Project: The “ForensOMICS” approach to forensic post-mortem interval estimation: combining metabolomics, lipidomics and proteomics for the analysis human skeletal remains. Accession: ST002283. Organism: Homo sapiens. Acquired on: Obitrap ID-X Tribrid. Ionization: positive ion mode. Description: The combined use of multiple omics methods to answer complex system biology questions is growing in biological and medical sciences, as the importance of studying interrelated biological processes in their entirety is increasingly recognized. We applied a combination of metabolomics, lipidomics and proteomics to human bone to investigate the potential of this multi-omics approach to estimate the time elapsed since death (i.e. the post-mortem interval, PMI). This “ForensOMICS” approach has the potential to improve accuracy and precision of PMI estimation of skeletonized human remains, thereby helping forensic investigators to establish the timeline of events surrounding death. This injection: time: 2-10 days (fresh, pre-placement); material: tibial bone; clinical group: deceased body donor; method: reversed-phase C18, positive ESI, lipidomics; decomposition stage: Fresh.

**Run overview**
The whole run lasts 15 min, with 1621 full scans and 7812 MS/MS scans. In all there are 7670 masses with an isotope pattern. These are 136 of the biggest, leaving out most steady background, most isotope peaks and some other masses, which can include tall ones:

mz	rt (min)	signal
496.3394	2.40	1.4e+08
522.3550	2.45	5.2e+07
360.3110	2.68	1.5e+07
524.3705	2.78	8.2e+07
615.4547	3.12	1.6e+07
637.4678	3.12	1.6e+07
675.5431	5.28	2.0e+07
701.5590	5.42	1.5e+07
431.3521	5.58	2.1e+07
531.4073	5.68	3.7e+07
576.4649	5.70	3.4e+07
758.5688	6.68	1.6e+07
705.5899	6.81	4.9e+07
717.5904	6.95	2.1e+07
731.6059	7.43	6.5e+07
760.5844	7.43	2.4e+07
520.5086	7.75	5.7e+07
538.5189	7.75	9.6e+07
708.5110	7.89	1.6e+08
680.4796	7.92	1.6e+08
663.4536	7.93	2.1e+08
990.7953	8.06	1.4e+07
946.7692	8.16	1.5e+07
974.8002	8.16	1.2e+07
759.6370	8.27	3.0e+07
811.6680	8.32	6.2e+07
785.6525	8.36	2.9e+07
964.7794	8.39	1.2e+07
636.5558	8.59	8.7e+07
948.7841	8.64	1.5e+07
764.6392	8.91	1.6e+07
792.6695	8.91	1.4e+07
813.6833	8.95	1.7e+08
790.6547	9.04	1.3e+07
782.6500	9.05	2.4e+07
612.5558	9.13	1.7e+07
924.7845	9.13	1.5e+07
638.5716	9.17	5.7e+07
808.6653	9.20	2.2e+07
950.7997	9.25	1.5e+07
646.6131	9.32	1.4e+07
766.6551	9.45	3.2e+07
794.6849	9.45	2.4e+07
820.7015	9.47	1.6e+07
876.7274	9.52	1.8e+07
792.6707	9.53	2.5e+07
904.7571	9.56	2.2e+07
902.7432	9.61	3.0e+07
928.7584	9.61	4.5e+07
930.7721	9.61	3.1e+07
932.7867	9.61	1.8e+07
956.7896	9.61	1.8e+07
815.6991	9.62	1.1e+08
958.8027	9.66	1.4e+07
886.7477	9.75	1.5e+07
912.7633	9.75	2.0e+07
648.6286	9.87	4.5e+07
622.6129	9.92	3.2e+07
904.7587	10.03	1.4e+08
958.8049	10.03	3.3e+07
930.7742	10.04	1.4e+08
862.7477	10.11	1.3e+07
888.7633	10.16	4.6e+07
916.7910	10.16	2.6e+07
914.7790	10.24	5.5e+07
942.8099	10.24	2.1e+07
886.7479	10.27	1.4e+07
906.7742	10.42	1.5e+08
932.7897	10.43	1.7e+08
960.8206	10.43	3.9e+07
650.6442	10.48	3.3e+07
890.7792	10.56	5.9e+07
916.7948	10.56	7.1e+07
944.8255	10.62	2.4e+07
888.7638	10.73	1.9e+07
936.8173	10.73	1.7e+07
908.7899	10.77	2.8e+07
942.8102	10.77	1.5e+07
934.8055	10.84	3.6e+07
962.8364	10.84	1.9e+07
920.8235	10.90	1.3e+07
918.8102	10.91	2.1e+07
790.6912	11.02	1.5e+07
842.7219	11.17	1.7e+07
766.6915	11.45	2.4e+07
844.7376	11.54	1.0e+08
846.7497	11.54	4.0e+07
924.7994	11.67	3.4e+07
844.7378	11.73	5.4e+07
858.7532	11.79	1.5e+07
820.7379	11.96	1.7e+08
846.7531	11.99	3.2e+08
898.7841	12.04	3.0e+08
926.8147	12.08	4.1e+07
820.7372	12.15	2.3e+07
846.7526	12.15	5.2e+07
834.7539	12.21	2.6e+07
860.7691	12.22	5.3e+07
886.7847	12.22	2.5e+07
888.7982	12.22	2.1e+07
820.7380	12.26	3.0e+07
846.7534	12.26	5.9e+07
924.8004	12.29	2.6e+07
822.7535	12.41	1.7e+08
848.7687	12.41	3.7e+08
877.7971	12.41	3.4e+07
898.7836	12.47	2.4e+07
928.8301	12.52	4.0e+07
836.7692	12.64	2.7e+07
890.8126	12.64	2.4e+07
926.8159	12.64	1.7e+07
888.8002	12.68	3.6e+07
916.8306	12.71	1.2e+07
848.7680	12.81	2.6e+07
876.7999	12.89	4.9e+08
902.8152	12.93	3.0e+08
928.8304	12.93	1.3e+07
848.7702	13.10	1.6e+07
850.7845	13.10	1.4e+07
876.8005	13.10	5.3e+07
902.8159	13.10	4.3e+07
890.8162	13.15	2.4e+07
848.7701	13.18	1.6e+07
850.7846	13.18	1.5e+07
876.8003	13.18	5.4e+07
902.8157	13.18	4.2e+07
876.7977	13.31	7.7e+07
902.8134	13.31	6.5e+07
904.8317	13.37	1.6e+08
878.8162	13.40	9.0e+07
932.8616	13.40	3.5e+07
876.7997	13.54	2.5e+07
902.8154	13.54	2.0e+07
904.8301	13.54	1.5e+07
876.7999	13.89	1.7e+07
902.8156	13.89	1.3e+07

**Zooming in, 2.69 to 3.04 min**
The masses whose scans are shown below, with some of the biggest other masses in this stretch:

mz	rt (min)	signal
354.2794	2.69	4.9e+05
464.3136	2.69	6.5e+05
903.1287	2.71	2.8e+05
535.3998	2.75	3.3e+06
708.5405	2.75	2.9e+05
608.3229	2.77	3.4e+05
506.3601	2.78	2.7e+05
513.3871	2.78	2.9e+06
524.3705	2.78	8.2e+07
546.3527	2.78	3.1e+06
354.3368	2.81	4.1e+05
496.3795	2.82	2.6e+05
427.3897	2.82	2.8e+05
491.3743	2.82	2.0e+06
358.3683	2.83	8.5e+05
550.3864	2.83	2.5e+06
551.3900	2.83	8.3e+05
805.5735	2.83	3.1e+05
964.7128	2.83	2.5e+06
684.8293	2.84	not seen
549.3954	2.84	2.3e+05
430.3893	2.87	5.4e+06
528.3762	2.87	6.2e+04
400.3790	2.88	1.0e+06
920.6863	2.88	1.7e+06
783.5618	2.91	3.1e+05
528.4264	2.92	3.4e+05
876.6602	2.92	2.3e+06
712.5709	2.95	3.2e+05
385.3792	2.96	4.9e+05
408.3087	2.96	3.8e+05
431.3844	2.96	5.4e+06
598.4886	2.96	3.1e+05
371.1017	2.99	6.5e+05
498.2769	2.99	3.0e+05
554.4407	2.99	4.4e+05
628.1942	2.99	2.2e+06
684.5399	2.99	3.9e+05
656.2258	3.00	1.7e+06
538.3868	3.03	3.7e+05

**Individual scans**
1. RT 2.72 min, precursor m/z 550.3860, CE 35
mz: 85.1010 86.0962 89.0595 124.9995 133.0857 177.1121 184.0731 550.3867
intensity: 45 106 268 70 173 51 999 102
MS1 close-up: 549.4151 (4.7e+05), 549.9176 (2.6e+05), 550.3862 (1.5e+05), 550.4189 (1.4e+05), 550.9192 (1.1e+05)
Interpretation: Likely the lipid LPC 20:1 or its isomer PC O-20:1 (C28H56NO7P, [M+H]+). The spectrum may be mixed.
Peaks: 550.3867: precursor; 184.0731: C5H15NO4P+; 124.9995: C2H6O4P+; 86.0962: C5H12N+; 85.1010: C6H13+

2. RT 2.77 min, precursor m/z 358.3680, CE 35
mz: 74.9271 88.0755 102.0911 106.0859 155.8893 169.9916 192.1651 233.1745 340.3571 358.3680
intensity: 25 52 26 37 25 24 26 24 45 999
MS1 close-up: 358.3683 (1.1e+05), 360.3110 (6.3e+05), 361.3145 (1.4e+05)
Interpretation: The ion is C22H48NO2+.
Possible structures for C22H47NO2 [M+H]+ (probability): Stearyldiethanolamine, CCCCCCCCCCCCCCCCCCN(CCO)CCO 0.43; other 0.57
Peaks: 358.3680: precursor; 340.3571: C22H46NO+ loss of H2O; 106.0859: C4H12NO2+; 102.0911: C5H12NO+; 88.0755: C4H10NO+

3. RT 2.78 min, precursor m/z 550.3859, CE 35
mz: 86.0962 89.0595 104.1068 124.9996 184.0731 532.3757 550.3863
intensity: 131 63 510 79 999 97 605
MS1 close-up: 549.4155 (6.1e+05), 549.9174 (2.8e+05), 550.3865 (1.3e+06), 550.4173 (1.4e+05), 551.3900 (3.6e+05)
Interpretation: LPC 20:1, C28H56NO7P, [M+H]+; lysophosphatidylcholine by its class-specific fragments.
Peaks: 550.3863: precursor; 532.3757: C28H55NO6P+ loss of H2O; 184.0731: C5H15NO4P+; 124.9996: C2H6O4P+; 104.1068: C5H14NO+; 86.0962: C5H12N+

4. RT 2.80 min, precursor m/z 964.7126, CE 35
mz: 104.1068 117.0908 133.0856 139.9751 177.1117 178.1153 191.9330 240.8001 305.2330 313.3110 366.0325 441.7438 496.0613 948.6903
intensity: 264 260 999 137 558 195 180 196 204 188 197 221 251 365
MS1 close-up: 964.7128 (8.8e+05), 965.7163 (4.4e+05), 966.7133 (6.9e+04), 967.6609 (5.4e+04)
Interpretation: The ion is C48H102NO17+. Likely class: Organooxygen compounds. A better scan would help confirm this.
Peaks: 305.2330: C19H31NO2+•; 177.1117: C8H17O4+; 133.0856: C6H13O3+; 117.0908: C6H13O2+

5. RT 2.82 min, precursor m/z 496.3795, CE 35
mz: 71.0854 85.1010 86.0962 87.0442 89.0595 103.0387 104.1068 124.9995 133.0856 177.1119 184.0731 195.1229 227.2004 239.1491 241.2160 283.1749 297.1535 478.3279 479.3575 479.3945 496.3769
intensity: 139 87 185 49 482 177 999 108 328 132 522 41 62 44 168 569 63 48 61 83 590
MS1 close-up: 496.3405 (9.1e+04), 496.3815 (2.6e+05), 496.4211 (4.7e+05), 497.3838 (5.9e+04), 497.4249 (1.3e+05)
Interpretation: Low-mass fragments fit 133.0856 C6H13O3+, 104.1068 C5H14NO+, 103.0387 C4H7O3+, 89.0595 C4H9O2+, 86.0962 C5H12N+, 85.1010 C6H13+, 71.0854 C5H11+. Possible markers: 133.0856 (polyethylene glycol unit), 104.1068 (choline), 89.0595 (polyethylene glycol unit). No formula scored well. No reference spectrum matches. The spectrum may be mixed.

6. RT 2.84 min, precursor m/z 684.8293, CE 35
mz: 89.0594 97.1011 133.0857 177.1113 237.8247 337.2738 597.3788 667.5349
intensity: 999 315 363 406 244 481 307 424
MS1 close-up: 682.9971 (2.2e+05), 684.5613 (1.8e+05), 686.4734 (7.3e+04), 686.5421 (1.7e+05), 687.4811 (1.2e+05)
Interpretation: Low-mass fragments fit 133.0857 C6H13O3+, 97.1011 C7H13+, 89.0594 C4H9O2+. Possible markers: 133.0857 (polyethylene glycol unit), 89.0594 (polyethylene glycol unit). No formula scored well. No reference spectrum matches.

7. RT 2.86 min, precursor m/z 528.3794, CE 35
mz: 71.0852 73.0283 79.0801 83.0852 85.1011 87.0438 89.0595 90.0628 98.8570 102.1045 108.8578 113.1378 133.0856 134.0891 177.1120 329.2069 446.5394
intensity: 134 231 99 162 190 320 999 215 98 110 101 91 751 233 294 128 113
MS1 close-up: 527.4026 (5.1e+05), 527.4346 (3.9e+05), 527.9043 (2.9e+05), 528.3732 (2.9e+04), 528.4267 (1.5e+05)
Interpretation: Low-mass fragments fit 133.0856 C6H13O3+, 89.0595 C4H9O2+, 87.0438 C4H7O2+, 85.1011 C6H13+, 83.0852 C6H11+, 73.0283 C3H5O2+, 71.0852 C5H11+. Possible markers: 133.0856 (polyethylene glycol unit), 89.0595 (polyethylene glycol unit). No formula scored well. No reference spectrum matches.

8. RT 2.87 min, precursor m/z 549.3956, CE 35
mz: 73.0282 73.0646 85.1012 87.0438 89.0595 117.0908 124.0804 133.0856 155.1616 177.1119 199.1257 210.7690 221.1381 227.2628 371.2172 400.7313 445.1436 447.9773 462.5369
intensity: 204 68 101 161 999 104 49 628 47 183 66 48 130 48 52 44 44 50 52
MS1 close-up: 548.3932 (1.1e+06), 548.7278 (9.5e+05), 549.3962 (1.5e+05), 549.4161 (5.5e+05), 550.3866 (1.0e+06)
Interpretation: Low-mass fragments fit 133.0856 C6H13O3+, 117.0908 C6H13O2+, 89.0595 C4H9O2+, 87.0438 C4H7O2+, 85.1012 C6H13+, 73.0646 C4H9O+, 73.0282 C3H5O2+. Possible markers: 133.0856 (polyethylene glycol unit), 89.0595 (polyethylene glycol unit). No formula scored well. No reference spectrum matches. The spectrum may be mixed.

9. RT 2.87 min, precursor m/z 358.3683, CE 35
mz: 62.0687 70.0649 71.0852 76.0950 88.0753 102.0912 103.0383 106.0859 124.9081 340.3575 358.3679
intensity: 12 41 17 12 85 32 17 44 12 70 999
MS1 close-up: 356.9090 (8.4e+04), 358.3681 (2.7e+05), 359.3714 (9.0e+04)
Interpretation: The ion is C22H48NO2+.
Peaks: 358.3679: precursor; 340.3575: C22H46NO+ loss of H2O; 71.0852: C5H11+

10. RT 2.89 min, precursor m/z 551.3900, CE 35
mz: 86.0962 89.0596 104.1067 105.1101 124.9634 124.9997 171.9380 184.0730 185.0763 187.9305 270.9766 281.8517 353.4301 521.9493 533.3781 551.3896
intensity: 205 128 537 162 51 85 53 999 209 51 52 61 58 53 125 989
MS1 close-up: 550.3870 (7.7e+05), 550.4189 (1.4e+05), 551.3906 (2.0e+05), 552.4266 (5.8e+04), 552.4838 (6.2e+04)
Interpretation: Likely the lipid LPC 20:1 (C28H56NO7P, [M+H]+). The selected precursor is its M+1 isotope peak.

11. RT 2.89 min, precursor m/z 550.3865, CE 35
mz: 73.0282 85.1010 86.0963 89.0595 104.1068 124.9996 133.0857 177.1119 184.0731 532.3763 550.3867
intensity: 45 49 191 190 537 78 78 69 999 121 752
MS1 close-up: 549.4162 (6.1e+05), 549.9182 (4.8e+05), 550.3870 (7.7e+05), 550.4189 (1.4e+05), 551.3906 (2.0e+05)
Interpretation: LPC 20:1, C28H56NO7P, [M+H]+; lysophosphatidylcholine by its class-specific fragments.
Peaks: 550.3867: precursor; 532.3763: C28H55NO6P+ loss of H2O; 184.0731: C5H15NO4P+; 124.9996: C2H6O4P+; 104.1068: C5H14NO+; 86.0963: C5H12N+; 85.1010: C6H13+; 73.0282: C3H5O2+

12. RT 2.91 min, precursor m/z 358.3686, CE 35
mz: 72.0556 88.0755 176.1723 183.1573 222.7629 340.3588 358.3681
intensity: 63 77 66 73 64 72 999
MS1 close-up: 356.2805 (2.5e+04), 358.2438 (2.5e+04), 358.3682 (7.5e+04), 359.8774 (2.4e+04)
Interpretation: The ion is C22H48NO2+. A better scan would help confirm this.

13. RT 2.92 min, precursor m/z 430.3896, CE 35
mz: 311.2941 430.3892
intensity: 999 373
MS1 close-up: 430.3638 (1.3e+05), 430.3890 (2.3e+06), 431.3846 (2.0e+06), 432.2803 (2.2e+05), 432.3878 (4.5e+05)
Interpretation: The ion is C25H52NO4+. Likely class: Fatty Acyls.
Possible structures for C25H52NO4 [M]+ (probability): bis(2-hydroxyethyl)-methyl-(2-octadecanoyloxyethyl)azanium, CCCCCCCCCCCCCCCCCC(=O)OCC[N+](C)(CCO)CCO 0.36; other 0.64
Peaks: 430.3892: precursor; 311.2941: C20H39O2+

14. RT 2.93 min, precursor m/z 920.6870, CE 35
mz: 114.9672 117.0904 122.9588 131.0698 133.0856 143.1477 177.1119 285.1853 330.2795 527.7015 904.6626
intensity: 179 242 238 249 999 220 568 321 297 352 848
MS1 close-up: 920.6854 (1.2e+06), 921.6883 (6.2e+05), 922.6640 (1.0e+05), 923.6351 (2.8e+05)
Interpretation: Tentative composition C46H98NO16+. A better scan would help confirm this.
Peaks: 330.2795: C22H36NO+; 285.1853: C19H25O2+; 177.1119: C8H17O4+; 133.0856: C6H13O3+; 131.0698: C6H11O3+; 117.0904: C6H13O2+

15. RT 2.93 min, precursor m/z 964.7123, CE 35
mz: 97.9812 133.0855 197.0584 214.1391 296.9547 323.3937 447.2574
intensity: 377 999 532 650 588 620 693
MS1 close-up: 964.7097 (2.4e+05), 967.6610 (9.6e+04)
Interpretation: The ion is C48H102NO17+. A better scan would help confirm this.

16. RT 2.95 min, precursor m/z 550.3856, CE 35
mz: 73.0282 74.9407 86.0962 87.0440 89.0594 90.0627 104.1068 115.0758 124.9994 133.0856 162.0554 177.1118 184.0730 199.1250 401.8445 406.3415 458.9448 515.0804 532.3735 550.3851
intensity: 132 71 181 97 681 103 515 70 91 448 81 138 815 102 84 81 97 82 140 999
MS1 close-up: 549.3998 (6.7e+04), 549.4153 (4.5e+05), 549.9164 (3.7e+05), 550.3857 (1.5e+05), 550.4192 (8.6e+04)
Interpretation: Lipid LPC 20:1 (C28H56NO7P, [M+H]+); chains and positions are not fixed.
Peaks: 550.3851: precursor; 532.3735: C28H55NO6P+ loss of H2O; 184.0730: C5H15NO4P+; 162.0554: C9H8NO2+; 124.9994: C2H6O4P+; 115.0758: C6H11O2+; 104.1068: C5H14NO+; 87.0440: C4H7O2+; 86.0962: C5H12N+; 73.0282: C3H5O2+

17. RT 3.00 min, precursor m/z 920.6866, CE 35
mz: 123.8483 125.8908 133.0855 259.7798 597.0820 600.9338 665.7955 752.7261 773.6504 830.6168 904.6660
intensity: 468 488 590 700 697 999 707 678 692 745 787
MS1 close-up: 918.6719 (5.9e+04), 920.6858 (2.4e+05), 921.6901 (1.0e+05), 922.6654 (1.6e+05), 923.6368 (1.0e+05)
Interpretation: Tentative composition C46H98NO16+. A better scan would help confirm this. Much of the strong signal is not assigned to this ion.

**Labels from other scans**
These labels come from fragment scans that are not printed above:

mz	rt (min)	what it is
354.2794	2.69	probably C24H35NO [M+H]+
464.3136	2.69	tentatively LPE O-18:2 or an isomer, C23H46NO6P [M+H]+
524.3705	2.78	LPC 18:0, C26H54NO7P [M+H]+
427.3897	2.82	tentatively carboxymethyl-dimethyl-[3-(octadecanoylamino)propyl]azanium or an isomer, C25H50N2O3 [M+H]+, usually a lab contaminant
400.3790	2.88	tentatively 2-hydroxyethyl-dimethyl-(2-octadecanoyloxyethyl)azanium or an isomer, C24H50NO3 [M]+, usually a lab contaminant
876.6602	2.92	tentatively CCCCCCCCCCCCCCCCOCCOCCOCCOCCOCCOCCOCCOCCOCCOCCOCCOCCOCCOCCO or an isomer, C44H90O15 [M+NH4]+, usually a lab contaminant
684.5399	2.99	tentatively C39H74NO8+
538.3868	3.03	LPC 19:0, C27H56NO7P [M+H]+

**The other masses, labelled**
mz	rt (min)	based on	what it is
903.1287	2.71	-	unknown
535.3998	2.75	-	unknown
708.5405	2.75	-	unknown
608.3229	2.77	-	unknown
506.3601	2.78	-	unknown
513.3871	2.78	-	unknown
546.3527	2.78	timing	probably [M+Na]+ of the molecule that gives 524.3705 (LPC 18:0)
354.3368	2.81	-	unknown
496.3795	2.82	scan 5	unknown
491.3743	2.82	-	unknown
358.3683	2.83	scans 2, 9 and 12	C22H48NO2+
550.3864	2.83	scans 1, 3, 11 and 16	likely LPC 20:1 or its isomer PC O-20:1, C28H56NO7P [M+H]+ (the spectrum may be mixed)
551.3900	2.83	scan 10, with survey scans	probably an isotope peak of 550.3864
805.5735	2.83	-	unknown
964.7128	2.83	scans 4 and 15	probably C48H102NO17+
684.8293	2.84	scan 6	unknown
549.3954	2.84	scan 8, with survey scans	probably an isotope peak of 548.3932
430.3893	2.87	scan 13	C25H52NO4+
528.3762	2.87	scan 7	unknown
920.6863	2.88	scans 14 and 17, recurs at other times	tentatively C46H98NO16+ (perhaps background, or a peak's tail)
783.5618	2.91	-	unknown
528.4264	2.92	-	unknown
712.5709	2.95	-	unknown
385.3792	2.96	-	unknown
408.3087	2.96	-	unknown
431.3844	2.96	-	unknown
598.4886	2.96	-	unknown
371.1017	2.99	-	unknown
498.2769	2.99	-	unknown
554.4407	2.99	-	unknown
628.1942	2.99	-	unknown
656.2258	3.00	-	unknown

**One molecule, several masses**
- At 2.78 min, 2 masses probably come from one molecule, LPC 18:0 (C26H54NO7P): 524.3705 [M+H]+ and 546.3527 [M+Na]+.